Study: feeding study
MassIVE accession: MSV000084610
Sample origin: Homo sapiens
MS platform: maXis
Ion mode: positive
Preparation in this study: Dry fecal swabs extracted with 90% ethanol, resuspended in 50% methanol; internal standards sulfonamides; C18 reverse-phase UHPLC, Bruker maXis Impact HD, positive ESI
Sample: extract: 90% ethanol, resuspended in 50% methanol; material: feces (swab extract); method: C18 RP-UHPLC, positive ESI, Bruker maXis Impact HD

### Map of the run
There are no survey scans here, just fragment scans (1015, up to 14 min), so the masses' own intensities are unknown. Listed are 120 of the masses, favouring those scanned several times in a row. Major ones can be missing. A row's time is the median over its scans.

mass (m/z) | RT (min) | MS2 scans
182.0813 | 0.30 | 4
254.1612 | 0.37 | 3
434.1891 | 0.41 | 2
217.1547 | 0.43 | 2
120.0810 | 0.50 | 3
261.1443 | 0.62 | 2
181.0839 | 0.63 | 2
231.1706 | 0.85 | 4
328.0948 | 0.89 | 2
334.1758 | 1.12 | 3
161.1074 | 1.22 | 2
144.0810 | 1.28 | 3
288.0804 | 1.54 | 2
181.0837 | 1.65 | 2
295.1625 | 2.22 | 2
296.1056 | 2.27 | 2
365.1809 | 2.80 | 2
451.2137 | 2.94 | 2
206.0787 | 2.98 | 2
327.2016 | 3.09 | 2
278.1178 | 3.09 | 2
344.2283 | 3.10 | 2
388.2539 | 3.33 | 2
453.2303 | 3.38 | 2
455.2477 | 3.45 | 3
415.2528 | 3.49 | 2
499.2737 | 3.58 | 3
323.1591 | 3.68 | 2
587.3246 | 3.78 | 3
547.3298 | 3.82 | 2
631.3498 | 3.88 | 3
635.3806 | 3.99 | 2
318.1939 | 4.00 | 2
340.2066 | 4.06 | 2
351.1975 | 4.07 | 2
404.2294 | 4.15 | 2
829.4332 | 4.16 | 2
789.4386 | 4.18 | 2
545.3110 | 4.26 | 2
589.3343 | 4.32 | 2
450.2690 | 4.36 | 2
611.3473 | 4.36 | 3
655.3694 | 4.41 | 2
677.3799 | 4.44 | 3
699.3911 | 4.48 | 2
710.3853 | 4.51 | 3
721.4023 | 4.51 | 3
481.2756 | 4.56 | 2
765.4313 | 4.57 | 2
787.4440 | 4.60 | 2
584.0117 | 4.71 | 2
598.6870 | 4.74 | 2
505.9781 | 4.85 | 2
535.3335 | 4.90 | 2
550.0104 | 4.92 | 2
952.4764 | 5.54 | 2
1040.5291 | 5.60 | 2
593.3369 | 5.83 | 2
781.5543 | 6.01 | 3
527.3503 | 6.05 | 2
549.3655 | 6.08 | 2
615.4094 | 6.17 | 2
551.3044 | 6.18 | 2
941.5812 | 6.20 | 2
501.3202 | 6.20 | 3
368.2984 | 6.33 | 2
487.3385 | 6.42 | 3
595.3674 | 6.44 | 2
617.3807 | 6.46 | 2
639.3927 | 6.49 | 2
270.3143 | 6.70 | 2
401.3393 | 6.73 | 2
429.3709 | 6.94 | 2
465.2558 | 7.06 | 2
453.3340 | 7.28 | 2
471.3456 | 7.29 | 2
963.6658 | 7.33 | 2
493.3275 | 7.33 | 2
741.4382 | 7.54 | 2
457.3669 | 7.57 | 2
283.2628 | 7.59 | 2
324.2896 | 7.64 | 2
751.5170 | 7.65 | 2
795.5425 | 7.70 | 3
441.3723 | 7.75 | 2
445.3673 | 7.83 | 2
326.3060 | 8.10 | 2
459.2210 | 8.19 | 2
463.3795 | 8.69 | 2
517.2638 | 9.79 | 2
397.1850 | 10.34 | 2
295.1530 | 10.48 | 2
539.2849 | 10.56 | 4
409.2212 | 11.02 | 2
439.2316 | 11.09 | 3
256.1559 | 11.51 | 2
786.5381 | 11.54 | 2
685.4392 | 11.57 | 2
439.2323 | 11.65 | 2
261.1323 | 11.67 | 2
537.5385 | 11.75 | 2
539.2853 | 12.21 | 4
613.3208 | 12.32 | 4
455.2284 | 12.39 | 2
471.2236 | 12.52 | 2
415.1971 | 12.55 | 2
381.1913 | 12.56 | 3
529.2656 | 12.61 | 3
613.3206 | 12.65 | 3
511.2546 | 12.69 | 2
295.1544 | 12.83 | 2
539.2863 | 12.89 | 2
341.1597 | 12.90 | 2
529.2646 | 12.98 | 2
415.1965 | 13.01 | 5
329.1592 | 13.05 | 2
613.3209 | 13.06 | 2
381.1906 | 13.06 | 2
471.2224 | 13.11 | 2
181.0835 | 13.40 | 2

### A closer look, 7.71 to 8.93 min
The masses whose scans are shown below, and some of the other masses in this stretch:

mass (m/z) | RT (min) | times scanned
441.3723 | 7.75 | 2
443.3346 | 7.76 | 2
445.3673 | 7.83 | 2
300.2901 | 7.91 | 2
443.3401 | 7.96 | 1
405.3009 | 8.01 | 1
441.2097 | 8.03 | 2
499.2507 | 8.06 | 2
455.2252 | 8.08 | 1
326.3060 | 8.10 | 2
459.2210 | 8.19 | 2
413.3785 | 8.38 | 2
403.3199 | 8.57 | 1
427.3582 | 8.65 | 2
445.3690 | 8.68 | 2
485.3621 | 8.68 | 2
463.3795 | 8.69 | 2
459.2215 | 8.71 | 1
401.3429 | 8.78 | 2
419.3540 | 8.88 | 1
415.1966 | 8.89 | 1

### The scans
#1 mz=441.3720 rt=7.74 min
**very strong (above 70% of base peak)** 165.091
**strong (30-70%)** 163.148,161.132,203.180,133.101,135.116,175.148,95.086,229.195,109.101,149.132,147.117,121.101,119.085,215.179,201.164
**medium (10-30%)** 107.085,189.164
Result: Assigned ions: 165.091 C10H13O2+, 163.148 C12H19+, 161.132 C12H17+. The ion is C30H49O2+. Class: Prenol lipids.

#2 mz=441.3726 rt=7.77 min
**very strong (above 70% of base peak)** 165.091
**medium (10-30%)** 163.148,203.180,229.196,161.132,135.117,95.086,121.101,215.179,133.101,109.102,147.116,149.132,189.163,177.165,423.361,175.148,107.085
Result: Losses from the precursor: H2O to 423.361. Assigned ions: 203.180 C15H23+, 165.091 C10H13O2+, 163.148 C12H19+. [M+H]+ of C30H48O2; a weak lead is Soyaspongenol C, CC1(C)C=CC2(C)CCC3(C)C(=CCC4C5(C)CCC(O)C(C)(CO)C5CCC43C)C2C1 or something close to it.
Possible structures for C30H48O2 [M+H]+ (probability): Soyaspongenol C, CC1(C)C=CC2(C)CCC3(C)C(=CCC4C5(C)CCC(O)C(C)(CO)C5CCC43C)C2C1 0.50 | allobetulone, CC1(C)CCC23CCC4(C)C(CCC5C6(C)CCC(=O)C(C)(C)C6CCC54C)C2C1OC3 0.05 | betulone, C=C(C)C1CCC2(CO)CCC3(C)C(CCC4C5(C)CCC(=O)C(C)(C)C5CCC43C)C12 0.04 | none of these 0.41

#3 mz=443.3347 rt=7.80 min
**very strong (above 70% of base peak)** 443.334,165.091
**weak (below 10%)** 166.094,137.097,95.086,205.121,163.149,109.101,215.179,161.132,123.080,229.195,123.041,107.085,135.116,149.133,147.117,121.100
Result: Tentative formulas, best first: C25H47O6+ 0.55. Top candidate: [M+H]+ of C25H46O6. If C25H47O6+: fragments: 165.091 C10H13O2+, 137.097 C9H13O+.

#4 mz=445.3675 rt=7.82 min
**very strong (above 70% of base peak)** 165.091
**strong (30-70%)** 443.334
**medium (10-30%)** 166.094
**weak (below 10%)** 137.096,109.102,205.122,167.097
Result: Fragments: 165.091 C10H13O2+, 137.096 C9H13O+. Ion C29H49O3+, likely [M+H]+ of C29H48O3; structure open. Class: Prenol lipids.
Possible structures for C29H48O3 [M+H]+ (probability): Cc1c(C)c2c(c(C)c1O)CCC(C)(CCCC(C)CCCC(C)CCCC(C)C=O)O2 (in silico) 0.08 | Cc1c(C)c2c(c(C)c1O)CC(=O)C(C)(CCCC(C)CCCC(C)CCCC(C)C)O2 0.04 | Cc1c(C)c2c(c(C)c1O)CCC(C)(CCCC(C)CCCC(C)CCCC1(C)CO1)O2 (in silico) 0.04 | none of these 0.84

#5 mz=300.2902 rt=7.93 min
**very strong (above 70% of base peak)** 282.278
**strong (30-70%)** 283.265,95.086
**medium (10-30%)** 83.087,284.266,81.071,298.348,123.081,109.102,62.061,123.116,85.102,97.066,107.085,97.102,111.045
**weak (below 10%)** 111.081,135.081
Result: Losses from the precursor: NH3 to 283.265. Assigned ions: 283.265 C18H35O2+, 282.278 C18H36NO+. Likely Palmitoylethanolamide, CCCCCCCCCCCCCCCC(=O)NCCO or a close isomer (C18H37NO2, [M+H]+).
Possible structures for C18H37NO2 [M+H]+ (probability): Palmitoylethanolamide, CCCCCCCCCCCCCCCC(=O)NCCO 0.39 | N-(3-hydroxypropyl)pentadecanamide, CCCCCCCCCCCCCCC(=O)NCCCO 0.15 | N-(2-hydroxypropyl)pentadecanamide, CCCCCCCCCCCCCCC(=O)NCC(C)O 0.08 | none of these 0.38

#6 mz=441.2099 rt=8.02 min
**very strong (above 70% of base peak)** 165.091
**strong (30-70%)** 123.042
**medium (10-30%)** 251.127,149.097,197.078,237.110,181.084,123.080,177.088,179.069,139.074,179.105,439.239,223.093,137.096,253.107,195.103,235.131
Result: Ion C20H34NaO9+, likely [M+Na]+ of C20H34O9; structure open. A better scan would help confirm this.

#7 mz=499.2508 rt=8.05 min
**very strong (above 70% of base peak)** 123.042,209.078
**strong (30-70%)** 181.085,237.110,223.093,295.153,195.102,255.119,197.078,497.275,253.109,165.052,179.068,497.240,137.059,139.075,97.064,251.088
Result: Tentative formulas, best first: C23H40NaO10+ 0.12.

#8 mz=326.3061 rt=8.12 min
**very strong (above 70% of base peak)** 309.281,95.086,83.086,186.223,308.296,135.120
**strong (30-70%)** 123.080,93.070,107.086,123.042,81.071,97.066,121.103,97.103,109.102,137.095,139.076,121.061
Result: Assigned ions: 309.281 C20H37O2+, 186.223 C12H28N+, 95.086 C7H11+, 83.086 C6H11+. The ion is C20H40NO2+.

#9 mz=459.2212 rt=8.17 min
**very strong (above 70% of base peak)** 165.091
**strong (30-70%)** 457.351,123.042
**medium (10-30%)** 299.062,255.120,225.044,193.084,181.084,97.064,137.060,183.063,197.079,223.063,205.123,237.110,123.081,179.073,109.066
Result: No confident match or formula.

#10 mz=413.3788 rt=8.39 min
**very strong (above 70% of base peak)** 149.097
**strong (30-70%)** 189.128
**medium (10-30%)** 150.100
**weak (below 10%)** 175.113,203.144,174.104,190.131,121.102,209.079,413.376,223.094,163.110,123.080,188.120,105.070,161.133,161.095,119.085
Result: Assigned product ions: 189.128 C13H17O+, 175.113 C12H15O+, 149.097 C10H13O+. Likely alpha-Tocopherol, Cc1c(C)c2c(c(C)c1O)CCC(C)(CCCC(C)CCCC(C)CCCC(C)C)O2 or a close isomer (C29H50O2, [M+H-H2O]+). Class: Prenol lipids.
Possible structures (probability): alpha-Tocopherol, Cc1c(C)c2c(c(C)c1O)CCC(C)(CCCC(C)CCCC(C)CCCC(C)C)O2 as [M+H-H2O]+ 0.47 | 2,5,7,8-tetramethyl-2-(4,8,12-trimethyltridecyl)chromene, Cc1cc(C)c2c(c1C)OC(C)(CCCC(C)CCCC(C)CCCC(C)C)C=C2 as [M+H]+ (in silico) 0.04 | 2-hexadecyl-2,5,7,8-tetramethyl-3,4-dihydrochromen-6-ol, CCCCCCCCCCCCCCCCC1(C)CCc2c(C)c(O)c(C)c(C)c2O1 as [M+H-H2O]+ 0.03 | Cc1cc(C)c2c(c1C)OC(C)(CCCC(C)CCCC(C)CCCC(C)C)C(O)C2 as [M+H-H2O]+ 0.03 | Cc1c(C)c2c(c(C)c1O)CC(C)(CCCC(C)CCCC(C)CCCC(C)C)OC2 as [M+H-H2O]+ 0.03 | none of these 0.40

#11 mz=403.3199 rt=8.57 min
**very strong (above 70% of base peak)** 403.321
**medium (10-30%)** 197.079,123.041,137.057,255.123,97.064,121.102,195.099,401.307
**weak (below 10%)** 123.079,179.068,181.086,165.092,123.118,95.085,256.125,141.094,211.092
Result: Ion formula probably C26H43O3+. A better scan would help confirm this.

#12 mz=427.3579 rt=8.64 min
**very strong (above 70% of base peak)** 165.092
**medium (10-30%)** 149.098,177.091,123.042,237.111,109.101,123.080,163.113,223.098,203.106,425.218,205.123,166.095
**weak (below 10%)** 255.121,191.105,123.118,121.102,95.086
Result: Ion C29H47O2+, likely [M+H]+ of C29H46O2; structure open. Class: Prenol lipids. A better scan would help confirm this.
Possible structures for C29H46O2 [M+H]+ (probability): CC(C)=CCCC(C)CCCC(C)=CCCC1(C)CCc2c(C)c(O)c(C)c(C)c2O1 (in silico) 0.09 | CC(C)=CCCC(C)=CCCC(C)=CCCC(C)CCc1c(C)c(O)c(C)c(C)c1O 0.06 | C=CC(C(C)CCC=C(C)CCCC(C)C)C1(C)CCc2c(C)c(O)c(C)c(C)c2O1 0.03 | none of these 0.82

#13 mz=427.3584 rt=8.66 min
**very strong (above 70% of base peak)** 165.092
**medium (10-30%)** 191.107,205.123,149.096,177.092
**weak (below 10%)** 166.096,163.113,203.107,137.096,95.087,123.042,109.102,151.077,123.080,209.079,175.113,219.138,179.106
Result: Peaks explained: 191.107 C12H15O2+, 165.092 C10H13O2+. The ion is C29H47O2+. Class: Prenol lipids.
Possible structures for C29H46O2 [M+H]+ (probability): CC(C)=CCCC(C)=CCCC(C)CCCC1(C)CCc2c(C)c(O)c(C)c(C)c2O1 0.27 | CC(C)=CCCC(C)=CCCC(C)=CCCC(C)CCc1c(C)c(O)c(C)c(C)c1O 0.06 | none of these 0.67

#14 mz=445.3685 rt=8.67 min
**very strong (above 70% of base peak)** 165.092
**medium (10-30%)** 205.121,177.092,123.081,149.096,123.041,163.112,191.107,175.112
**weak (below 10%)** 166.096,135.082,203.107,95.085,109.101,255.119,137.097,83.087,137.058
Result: Fragment formulas: 205.121 C13H17O2+, 177.092 C11H13O2+, 165.092 C10H13O2+. The ion is C29H49O3+.
Possible structures for C29H48O3 [M+H]+ (probability): Cc1c(C)c2c(c(C)c1O)CC(=O)C(C)(CCCC(C)CCCC(C)CCCC(C)C)O2 0.07 | Cc1c(C)c2c(c(C)c1O)CCC(C)(CCCC(C)CCCC(C)CCCC(C)C=O)O2 (in silico) 0.05 | none of these 0.88

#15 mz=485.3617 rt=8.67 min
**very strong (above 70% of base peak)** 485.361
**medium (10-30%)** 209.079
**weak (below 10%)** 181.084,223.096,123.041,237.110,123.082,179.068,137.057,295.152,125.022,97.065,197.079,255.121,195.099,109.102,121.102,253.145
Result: Ion formula probably C31H49O4+. A better scan would help confirm this.

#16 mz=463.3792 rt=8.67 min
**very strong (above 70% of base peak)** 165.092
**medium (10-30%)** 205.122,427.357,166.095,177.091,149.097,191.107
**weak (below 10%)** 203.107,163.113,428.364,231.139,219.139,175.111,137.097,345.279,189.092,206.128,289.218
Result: Peaks explained: 205.122 C13H17O2+, 165.092 C10H13O2+. Ion C29H51O4+, likely [M+H]+ of C29H50O4; structure open.
Possible structures for C29H50O4 [M+H]+ (probability): Cc1c(C)c2c(c(C)c1O)CCC(C)(CCCC(C)CCCC(C)(O)CCCC(C)(C)O)O2 0.22 | Cc1c(C)c2c(c(C)c1O)CCC(C)(CCCC(C)CC(O)CC(C)CCCC(C)(C)O)O2 0.05 | CC1=C(C)C(=O)C(CCC(C)(O)CCCC(C)CCCC(C)CCCC(C)CO)=C(C)C1=O 0.04 | none of these 0.69

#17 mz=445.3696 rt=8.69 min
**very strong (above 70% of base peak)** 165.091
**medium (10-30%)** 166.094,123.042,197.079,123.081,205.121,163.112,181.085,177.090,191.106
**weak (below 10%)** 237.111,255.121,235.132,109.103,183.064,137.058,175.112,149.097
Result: Peaks explained: 205.121 C13H17O2+, 165.091 C10H13O2+, 123.081 C8H11O+. Ion C29H49O3+, likely [M+H]+ of C29H48O3; structure open.

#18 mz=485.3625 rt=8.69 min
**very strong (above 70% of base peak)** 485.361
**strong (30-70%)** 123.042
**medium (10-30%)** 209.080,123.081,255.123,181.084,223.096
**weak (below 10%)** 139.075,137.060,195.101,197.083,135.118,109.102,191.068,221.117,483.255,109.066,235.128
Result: Comes out with scan 16, and together they fit one molecule, C29H50O4, as [M+H]+ there and [M+Na]+ here. The ion is then C29H50NaO4+.

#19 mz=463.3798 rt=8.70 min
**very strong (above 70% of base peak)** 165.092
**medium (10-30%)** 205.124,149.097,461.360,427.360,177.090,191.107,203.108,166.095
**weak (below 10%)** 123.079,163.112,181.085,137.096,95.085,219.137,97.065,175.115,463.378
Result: Losses from the precursor: 2 H2O to 427.360. Peaks explained: 427.360 C29H47O2+, 205.124 C13H17O2+, 191.107 C12H15O2+, 177.090 C11H13O2+, 165.092 C10H13O2+, 149.097 C10H13O+. Ion C29H51O4+, likely [M+H]+ of C29H50O4; structure open.
Possible structures for C29H50O4 [M+H]+ (probability): CC1=C(C)C(=O)C(CCC(C)(O)CCCC(C)CCCC(C)CCCC(C)CO)=C(C)C1=O 0.20 | CC1=C(C)C2(OO)OC(C)(CCCC(C)CCCC(C)CCCC(C)C)CCC2=C(C)C1=O 0.04 | Cc1c(C)c2c(c(C)c1O)CCC(C)(CCCC(C)CCCC(C)(O)CCCC(C)(C)O)O2 0.04 | Cc1c(C)c2c(c(C)c1O)CC(OO)C(C)(CCCC(C)CCCC(C)CCCC(C)C)O2 0.04 | none of these 0.68

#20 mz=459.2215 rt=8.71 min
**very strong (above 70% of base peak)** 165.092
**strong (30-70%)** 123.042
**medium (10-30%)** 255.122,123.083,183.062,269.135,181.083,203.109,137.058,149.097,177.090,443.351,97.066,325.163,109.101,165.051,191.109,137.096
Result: Unassigned.

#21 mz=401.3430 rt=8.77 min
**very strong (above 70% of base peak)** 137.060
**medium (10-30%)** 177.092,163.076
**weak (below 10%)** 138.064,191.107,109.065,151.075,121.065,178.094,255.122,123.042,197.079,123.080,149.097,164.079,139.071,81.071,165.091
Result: Assigned ions: 177.092 C11H13O2+, 137.060 C8H9O2+. The ion is C27H45O2+.

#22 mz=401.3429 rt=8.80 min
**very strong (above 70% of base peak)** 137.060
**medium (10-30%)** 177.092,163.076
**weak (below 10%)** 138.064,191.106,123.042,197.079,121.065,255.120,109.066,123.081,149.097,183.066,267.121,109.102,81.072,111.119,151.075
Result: Assigned ions: 191.106 C12H15O2+, 177.092 C11H13O2+, 163.076 C10H11O2+, 137.060 C8H9O2+. The ion is C27H45O2+.

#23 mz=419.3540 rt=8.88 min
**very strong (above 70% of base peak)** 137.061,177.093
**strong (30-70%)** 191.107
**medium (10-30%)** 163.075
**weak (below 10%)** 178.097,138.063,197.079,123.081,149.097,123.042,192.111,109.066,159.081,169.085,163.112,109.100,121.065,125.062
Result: Peaks explained: 191.107 C12H15O2+, 177.093 C11H13O2+, 163.075 C10H11O2+, 137.061 C8H9O2+. [M+H]+ of C27H46O3; a weak lead is Cc1cc(O)cc2c1OC(C)(CCCC(C)CCCC(C)CCCC(C)CO)CC2 or something close to it.
Possible structures for C27H46O3 [M+H]+ (probability): Cc1cc(O)cc2c1OC(C)(CCCC(C)CCCC(C)CCCC(C)CO)CC2 0.43 | none of these 0.57

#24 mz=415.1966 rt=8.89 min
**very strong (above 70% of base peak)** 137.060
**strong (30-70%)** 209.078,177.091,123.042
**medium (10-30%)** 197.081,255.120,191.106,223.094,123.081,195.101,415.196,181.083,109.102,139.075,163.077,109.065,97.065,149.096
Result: Assigned ions: 177.091 C11H13O2+, 137.060 C8H9O2+. Ion formula probably C20H31O9+.

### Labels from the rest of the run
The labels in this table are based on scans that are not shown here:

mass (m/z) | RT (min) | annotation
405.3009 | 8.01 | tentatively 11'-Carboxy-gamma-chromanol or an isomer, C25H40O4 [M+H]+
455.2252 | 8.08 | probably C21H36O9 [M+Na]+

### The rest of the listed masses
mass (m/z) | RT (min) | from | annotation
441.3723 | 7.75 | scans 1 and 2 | tentatively Soyaspongenol C or an isomer, C30H48O2 [M+H]+
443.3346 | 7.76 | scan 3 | unknown
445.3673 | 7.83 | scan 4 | probably C29H48O3 [M+H]+
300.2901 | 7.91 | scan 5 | likely Palmitoylethanolamide or an isomer, C18H37NO2 [M+H]+
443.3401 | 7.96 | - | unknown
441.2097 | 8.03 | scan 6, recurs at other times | probably C20H34O9 [M+Na]+ (perhaps background, or a peak's tail)
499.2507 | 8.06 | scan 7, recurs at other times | unknown (perhaps background, or a peak's tail)
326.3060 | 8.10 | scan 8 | C20H40NO2+
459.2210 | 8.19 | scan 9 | unknown
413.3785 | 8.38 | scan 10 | likely alpha-Tocopherol or an isomer, C29H50O2 [M+H-H2O]+
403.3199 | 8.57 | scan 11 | tentatively C26H43O3+
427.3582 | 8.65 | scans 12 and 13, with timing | probably [M+H-2H2O]+ of the molecule that gives 463.3795 (C29H50O4)
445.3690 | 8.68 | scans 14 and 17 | probably C29H48O3 [M+H]+
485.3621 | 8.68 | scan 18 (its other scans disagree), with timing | probably [M+Na]+ of the molecule that gives 463.3795 (C29H50O4)
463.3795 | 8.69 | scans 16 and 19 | probably C29H50O4 [M+H]+
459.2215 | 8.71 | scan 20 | unknown
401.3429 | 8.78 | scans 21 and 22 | C27H45O2+
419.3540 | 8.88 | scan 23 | tentatively Cc1cc(O)cc2c1OC(C)(CCCC(C)CCCC(C)CCCC(C)CO)CC2 or an isomer, C27H46O3 [M+H]+
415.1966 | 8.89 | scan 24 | tentatively C20H31O9+

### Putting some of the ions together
- At 8.69 min, 3 masses probably come from one molecule, C29H50O4: 463.3795 [M+H]+, 485.3621 [M+Na]+ and 427.3582 [M+H-2H2O]+.